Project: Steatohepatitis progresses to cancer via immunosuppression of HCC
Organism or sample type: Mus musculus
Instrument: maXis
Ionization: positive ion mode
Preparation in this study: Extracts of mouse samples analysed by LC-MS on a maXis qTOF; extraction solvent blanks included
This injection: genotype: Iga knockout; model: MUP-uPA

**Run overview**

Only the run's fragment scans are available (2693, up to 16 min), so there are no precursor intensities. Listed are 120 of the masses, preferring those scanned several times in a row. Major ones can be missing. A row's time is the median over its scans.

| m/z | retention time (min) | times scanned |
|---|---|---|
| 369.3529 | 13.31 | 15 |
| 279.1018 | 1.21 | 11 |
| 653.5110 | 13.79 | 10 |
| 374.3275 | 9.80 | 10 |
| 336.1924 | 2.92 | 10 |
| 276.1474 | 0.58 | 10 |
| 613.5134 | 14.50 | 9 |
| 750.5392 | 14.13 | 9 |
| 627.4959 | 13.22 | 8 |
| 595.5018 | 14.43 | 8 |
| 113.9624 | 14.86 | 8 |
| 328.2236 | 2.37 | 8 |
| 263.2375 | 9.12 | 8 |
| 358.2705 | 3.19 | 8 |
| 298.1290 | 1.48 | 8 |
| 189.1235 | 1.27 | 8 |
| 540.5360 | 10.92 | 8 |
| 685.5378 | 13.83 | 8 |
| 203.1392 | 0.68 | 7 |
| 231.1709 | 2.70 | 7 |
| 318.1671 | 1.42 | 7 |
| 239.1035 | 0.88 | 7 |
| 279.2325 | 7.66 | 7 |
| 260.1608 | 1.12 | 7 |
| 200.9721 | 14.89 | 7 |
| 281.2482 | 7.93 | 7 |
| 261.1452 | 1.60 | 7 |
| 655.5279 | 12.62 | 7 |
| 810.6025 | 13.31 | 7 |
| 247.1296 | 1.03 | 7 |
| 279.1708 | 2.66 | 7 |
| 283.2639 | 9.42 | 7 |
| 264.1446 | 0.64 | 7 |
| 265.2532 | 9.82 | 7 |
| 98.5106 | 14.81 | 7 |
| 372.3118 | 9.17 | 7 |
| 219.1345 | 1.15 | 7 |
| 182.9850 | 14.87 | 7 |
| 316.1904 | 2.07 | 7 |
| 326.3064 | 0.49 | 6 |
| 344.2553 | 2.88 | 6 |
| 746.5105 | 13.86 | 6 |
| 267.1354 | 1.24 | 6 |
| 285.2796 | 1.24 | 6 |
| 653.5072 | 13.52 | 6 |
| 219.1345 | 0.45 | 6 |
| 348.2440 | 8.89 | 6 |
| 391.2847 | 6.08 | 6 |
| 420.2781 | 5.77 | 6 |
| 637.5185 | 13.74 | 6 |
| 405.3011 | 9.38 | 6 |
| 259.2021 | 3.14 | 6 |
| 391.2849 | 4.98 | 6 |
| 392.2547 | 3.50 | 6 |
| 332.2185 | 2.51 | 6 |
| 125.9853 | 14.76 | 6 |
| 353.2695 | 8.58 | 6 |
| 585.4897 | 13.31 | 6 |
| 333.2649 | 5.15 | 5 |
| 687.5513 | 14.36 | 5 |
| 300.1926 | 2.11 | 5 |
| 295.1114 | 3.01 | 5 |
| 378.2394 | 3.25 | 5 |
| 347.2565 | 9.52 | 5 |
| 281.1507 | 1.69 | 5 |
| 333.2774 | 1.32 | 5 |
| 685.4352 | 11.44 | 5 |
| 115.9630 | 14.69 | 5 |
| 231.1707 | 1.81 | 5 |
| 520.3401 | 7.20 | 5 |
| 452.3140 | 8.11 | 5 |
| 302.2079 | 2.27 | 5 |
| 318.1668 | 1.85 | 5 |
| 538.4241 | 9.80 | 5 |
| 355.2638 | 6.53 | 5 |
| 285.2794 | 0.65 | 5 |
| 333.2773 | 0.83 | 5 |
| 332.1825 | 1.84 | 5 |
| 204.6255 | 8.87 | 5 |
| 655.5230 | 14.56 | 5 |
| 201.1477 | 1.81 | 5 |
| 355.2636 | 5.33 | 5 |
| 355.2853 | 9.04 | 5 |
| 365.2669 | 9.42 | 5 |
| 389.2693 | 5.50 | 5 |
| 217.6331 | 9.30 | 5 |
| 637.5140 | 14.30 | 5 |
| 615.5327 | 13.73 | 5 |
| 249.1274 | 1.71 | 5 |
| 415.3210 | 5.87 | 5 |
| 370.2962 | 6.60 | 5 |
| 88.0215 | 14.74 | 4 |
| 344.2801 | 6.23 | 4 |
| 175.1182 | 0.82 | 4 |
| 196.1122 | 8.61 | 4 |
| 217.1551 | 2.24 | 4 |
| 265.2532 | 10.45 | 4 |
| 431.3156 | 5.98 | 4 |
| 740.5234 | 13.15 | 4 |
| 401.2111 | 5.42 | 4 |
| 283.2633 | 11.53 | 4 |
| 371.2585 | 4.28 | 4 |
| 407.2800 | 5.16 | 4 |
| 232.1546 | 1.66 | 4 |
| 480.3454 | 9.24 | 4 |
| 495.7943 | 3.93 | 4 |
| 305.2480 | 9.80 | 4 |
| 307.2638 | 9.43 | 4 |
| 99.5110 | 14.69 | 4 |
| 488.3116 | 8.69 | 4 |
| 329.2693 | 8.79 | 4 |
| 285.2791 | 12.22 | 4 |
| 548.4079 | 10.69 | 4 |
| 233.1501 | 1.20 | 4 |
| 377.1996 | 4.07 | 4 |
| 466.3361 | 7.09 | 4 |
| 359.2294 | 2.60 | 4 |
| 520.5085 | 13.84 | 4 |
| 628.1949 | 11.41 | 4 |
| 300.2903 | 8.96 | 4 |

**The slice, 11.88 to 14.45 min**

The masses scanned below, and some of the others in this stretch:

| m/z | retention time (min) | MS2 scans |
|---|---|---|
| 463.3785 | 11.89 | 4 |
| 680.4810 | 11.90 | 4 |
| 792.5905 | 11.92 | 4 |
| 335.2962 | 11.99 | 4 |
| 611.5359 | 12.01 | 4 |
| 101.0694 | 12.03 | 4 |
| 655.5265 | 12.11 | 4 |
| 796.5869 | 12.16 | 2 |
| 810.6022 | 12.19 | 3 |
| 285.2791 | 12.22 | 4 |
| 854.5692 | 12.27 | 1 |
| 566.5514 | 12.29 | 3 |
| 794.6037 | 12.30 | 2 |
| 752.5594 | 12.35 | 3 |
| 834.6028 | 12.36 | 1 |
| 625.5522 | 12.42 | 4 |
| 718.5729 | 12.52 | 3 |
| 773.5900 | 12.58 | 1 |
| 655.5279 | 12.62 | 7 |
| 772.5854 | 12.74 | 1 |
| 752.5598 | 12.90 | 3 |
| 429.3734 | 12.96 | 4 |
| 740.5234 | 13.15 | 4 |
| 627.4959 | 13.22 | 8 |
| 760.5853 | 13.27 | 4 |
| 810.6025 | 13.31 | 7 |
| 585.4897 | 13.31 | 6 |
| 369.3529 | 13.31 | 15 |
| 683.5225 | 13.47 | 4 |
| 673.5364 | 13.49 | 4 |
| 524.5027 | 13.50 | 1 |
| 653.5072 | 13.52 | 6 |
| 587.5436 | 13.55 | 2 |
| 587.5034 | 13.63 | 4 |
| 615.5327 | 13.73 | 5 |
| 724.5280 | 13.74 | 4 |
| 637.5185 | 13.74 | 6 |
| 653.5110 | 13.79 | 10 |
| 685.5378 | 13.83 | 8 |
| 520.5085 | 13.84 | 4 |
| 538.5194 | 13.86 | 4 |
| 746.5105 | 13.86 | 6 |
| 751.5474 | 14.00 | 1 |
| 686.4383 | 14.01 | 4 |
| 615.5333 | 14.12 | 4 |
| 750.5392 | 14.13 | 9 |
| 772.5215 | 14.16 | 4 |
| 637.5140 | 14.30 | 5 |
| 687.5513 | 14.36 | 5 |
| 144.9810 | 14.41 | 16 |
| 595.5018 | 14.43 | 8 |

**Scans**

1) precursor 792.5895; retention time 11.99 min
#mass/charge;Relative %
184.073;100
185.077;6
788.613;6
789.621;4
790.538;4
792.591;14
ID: Lipid: PC O-38:6 (C46H82NO7P, [M+H]+). Only the total of carbons and double bonds is known.
Assigned peaks: 792.591 C46H83NO7P+ (precursor); 184.073 C5H15NO4P+

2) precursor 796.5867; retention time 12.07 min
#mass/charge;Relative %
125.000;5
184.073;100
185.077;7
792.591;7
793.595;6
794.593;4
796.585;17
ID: The ion is C45H83NO8P+. Estimated probability 0.99. Class: Glycerophospholipids.
Assigned peaks: 796.585 C45H83NO8P+ (precursor); 184.073 C5H15NO4P+; 125.000 C2H6O4P+

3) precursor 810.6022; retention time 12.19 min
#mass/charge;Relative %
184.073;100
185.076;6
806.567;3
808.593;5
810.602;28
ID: [M+H]+ of PC 38:4, C46H84NO8P (rule-based lipid annotation).
Assigned peaks: 810.602 C46H85NO8P+ (precursor); 184.073 C5H15NO4P+

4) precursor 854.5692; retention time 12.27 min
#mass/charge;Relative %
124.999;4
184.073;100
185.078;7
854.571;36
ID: Appears at about the same time as scan 3, and together they fit one molecule, C46H84NO8P, as [M+H]+ there and [M+2Na-H]+ here. Going by this scan only: Fragments are those of a phosphatidylcholine. Mass fits PC 42:10, C50H80NO8P, as [M+H]+.
Assigned peaks: 854.571 C50H81NO8P+ (precursor); 184.073 C5H15NO4P+; 124.999 C2H6O4P+

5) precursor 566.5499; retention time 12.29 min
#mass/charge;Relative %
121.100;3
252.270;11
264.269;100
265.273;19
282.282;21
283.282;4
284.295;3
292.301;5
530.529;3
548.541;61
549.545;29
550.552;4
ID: Cer 18:1;O2/18:0, C36H71NO3, [M+H]+ (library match). Class: ceramide.
Assigned peaks: 548.541 C36H70NO2+ (loss of H2O); 530.529 C36H68NO+ (loss of 2 H2O); 284.295 C18H38NO+; 264.269 C18H34N+

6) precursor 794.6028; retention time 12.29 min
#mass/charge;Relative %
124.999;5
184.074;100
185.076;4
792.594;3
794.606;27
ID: Lipid: PC O-38:5 (C46H84NO7P, [M+H]+). Sum composition; the individual chains are not resolved.
Assigned peaks: 794.606 C46H85NO7P+ (precursor); 184.074 C5H15NO4P+; 124.999 C2H6O4P+

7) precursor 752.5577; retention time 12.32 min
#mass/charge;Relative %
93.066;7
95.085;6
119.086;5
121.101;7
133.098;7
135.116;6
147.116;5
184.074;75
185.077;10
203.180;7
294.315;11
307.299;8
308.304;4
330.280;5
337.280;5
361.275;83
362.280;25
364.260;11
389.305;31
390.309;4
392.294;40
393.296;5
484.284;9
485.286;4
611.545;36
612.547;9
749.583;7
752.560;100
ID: The ion is C43H79NO7P+. Estimated probability 1.00. Class: Glycerophospholipids.
Assigned peaks: 752.560 C43H79NO7P+ (precursor); 484.284 C25H43NO6P+; 392.294 C27H38NO+; 389.305 C25H41O3+; 364.260 C18H39NO4P+; 361.275 C23H37O3+; 330.280 C22H36NO+; 307.299 C21H39O+; 294.315 C20H40N+; 203.180 C15H23+; 184.074 C5H15NO4P+; 147.116 C11H15+; 135.116 C10H15+; 121.101 C9H13+; 95.085 C7H11+

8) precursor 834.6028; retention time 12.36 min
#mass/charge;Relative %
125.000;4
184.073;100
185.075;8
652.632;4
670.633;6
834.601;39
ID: [M+H]+ of PC 40:6, C48H84NO8P (rule-based lipid annotation). Sum composition; the individual chains are not resolved.
Assigned peaks: 834.601 C48H85NO8P+ (precursor); 184.073 C5H15NO4P+; 125.000 C2H6O4P+

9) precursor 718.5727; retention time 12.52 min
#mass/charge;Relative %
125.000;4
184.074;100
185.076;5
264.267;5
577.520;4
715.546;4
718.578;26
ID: ether phosphatidylcholine; PC O-32:1; C40H80NO7P; [M+H]+.
Assigned peaks: 718.578 C40H81NO7P+ (precursor); 264.267 C18H34N+; 184.074 C5H15NO4P+; 125.000 C2H6O4P+

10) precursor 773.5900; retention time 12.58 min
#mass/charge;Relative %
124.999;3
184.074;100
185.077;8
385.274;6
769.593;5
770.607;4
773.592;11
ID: Best ion formula, uncertain: C43H83NO8P+.

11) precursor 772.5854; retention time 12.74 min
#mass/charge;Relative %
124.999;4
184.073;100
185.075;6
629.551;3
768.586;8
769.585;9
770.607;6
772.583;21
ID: The ion is C43H83NO8P+. Estimated probability 0.99. Class: Glycerophospholipids.
Assigned peaks: 772.583 C43H83NO8P+ (precursor); 184.073 C5H15NO4P+; 124.999 C2H6O4P+

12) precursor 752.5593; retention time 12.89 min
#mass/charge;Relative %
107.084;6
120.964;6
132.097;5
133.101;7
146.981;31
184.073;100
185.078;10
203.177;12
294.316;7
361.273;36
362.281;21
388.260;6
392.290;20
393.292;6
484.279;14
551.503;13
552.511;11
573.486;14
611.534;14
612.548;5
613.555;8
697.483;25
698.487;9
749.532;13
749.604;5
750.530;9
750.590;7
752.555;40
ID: The ion is C43H79NO7P+. Estimated probability 0.93. Class: Glycerophospholipids.
Assigned peaks: 752.555 C43H79NO7P+ (precursor); 613.555 C41H73O3+ (loss of C2H6NO4P); 612.548 C37H75NO3P+ (loss of C6H4O4); 573.486 C37H65O4+ (loss of C6H14NO3P); 552.511 C38H66NO+; 551.503 C35H67O4+; 484.279 C25H43NO6P+; 392.290 C20H43NO4P+; 388.260 C20H39NO4P+; 362.281 C19H41NO3P+; 361.273 C23H37O3+; 294.316 C20H40N+; 184.073 C5H15NO4P+; 133.101 C10H13+

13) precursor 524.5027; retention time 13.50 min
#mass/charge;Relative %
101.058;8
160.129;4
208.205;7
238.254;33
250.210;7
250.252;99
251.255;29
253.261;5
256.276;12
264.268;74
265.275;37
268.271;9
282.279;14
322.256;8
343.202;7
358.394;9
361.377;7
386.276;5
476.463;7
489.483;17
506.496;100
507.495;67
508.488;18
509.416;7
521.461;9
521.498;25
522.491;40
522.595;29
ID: Lipid: Cer 33:1;O2 (C33H65NO3, [M+H]+). Only the total of carbons and double bonds is known.
Assigned peaks: 282.279 C18H36NO+; 264.268 C18H34N+; 250.252 C17H32N+; 208.205 C14H26N+

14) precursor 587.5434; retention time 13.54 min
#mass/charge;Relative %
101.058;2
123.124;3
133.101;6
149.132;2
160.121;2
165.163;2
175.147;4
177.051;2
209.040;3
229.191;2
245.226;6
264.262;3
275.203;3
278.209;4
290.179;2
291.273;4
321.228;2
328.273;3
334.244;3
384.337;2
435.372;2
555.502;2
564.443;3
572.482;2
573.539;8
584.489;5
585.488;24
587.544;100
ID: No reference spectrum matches. No confident formula. Low-mass fragments fit 165.163 C12H21+, 149.132 C11H17+, 133.101 C10H13+.

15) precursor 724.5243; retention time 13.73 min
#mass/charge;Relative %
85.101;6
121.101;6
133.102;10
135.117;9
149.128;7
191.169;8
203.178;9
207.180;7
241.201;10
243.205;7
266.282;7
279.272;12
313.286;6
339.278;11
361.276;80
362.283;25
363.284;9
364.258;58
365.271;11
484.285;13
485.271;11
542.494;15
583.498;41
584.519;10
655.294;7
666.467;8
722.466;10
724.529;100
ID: Likely formula C41H74NO7P ([M+H]+, ion C41H75NO7P+). Estimated probability 0.92. Class: Glycerophospholipids.
Assigned peaks: 724.529 C41H75NO7P+ (precursor); 542.494 C36H64NO2+ (loss of C5H11O5P); 365.271 C25H35NO+•; 364.258 C22H36O4+•; 361.276 C26H35N+•; 203.178 C15H23+; 135.117 C10H15+; 133.102 C10H13+; 121.101 C9H13+; 85.101 C6H13+

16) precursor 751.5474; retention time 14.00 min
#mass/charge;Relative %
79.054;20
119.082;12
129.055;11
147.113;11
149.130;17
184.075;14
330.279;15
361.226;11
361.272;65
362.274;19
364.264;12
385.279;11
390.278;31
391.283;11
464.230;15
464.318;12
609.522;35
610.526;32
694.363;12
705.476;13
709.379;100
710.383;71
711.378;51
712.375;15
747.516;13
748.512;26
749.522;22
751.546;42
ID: Best ion formula, uncertain: C43H77NO7P+. The selected precursor is its M+1 isotope peak.

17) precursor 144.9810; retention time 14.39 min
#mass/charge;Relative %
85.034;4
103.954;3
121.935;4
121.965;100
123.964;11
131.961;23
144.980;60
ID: Reads as inorganic or metal-containing ion. Estimated probability 0.80.

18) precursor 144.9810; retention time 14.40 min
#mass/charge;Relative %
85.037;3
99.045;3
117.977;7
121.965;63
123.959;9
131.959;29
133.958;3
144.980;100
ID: Reads as inorganic or metal-containing ion. Estimated probability 0.80.

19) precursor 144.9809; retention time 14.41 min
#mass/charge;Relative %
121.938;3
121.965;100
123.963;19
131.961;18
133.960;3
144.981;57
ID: Reads as inorganic or metal-containing ion. Estimated probability 0.80.

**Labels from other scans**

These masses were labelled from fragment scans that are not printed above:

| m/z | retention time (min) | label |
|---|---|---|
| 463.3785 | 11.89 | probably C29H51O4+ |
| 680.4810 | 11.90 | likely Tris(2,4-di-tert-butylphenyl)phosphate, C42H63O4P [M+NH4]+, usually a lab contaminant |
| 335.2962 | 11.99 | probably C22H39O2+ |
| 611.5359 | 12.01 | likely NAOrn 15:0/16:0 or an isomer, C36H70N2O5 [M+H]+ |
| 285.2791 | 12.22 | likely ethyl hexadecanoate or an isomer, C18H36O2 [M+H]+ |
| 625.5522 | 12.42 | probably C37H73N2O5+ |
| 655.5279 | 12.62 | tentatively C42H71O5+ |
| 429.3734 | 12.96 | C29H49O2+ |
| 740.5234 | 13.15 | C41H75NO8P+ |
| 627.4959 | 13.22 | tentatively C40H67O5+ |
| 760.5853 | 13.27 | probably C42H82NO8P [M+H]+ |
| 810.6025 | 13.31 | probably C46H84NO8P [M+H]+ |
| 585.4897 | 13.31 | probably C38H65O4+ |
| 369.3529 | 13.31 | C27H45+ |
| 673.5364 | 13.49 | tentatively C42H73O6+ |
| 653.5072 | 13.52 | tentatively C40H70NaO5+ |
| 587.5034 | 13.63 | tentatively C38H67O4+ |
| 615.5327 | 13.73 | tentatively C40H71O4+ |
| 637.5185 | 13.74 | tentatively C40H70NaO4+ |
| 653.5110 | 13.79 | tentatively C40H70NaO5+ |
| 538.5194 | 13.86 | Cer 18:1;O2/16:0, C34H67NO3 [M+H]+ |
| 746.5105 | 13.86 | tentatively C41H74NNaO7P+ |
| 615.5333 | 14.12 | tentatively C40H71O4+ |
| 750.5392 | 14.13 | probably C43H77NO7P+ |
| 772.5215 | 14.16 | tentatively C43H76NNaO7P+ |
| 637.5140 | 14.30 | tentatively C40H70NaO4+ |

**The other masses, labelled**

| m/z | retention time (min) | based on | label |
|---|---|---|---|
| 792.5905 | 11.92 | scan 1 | PC O-38:6, C46H82NO7P [M+H]+ |
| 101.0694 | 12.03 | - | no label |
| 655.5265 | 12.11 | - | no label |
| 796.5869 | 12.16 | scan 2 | C45H83NO8P+ |
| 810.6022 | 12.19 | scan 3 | PC 38:4, C46H84NO8P [M+H]+ |
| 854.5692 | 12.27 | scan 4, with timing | PC 42:10, C50H80NO8P [M+H]+, though it may just be [M+2Na-H]+ of the molecule that gives 810.6022 (PC 38:4) |
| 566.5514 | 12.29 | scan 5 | putatively Cer 18:1;O2/18:0, C36H71NO3 [M+H]+ |
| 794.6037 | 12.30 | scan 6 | PC O-38:5, C46H84NO7P [M+H]+ |
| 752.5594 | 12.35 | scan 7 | C43H79NO7P+ |
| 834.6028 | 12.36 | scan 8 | PC 40:6, C48H84NO8P [M+H]+ |
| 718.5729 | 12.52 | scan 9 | PC O-32:1, C40H80NO7P [M+H]+ |
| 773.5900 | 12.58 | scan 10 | perhaps an isotope peak of C43H83NO8P+ |
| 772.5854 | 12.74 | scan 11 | C43H83NO8P+ |
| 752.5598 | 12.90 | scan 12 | C43H79NO7P+ |
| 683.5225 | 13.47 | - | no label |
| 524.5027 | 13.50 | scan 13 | Cer 33:1;O2, C33H65NO3 [M+H]+ |
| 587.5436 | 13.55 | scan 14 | no label |
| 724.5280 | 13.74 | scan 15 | probably C41H74NO7P [M+H]+ |
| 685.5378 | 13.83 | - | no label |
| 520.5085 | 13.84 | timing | probably [M+H-H2O]+ of the molecule that gives 538.5194 (Cer 18:1;O2/16:0) |
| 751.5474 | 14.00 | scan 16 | perhaps an isotope peak of C43H77NO7P+ |
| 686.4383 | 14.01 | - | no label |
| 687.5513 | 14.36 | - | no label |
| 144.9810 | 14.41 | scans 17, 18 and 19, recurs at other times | probably an inorganic or metal-containing ion (perhaps background, or a peak's tail) |
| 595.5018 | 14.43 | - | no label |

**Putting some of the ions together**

- At 13.86 min, 2 masses probably come from one molecule, Cer 18:1;O2/16:0 (C34H67NO3): 538.5194 [M+H]+ and 520.5085 [M+H-H2O]+.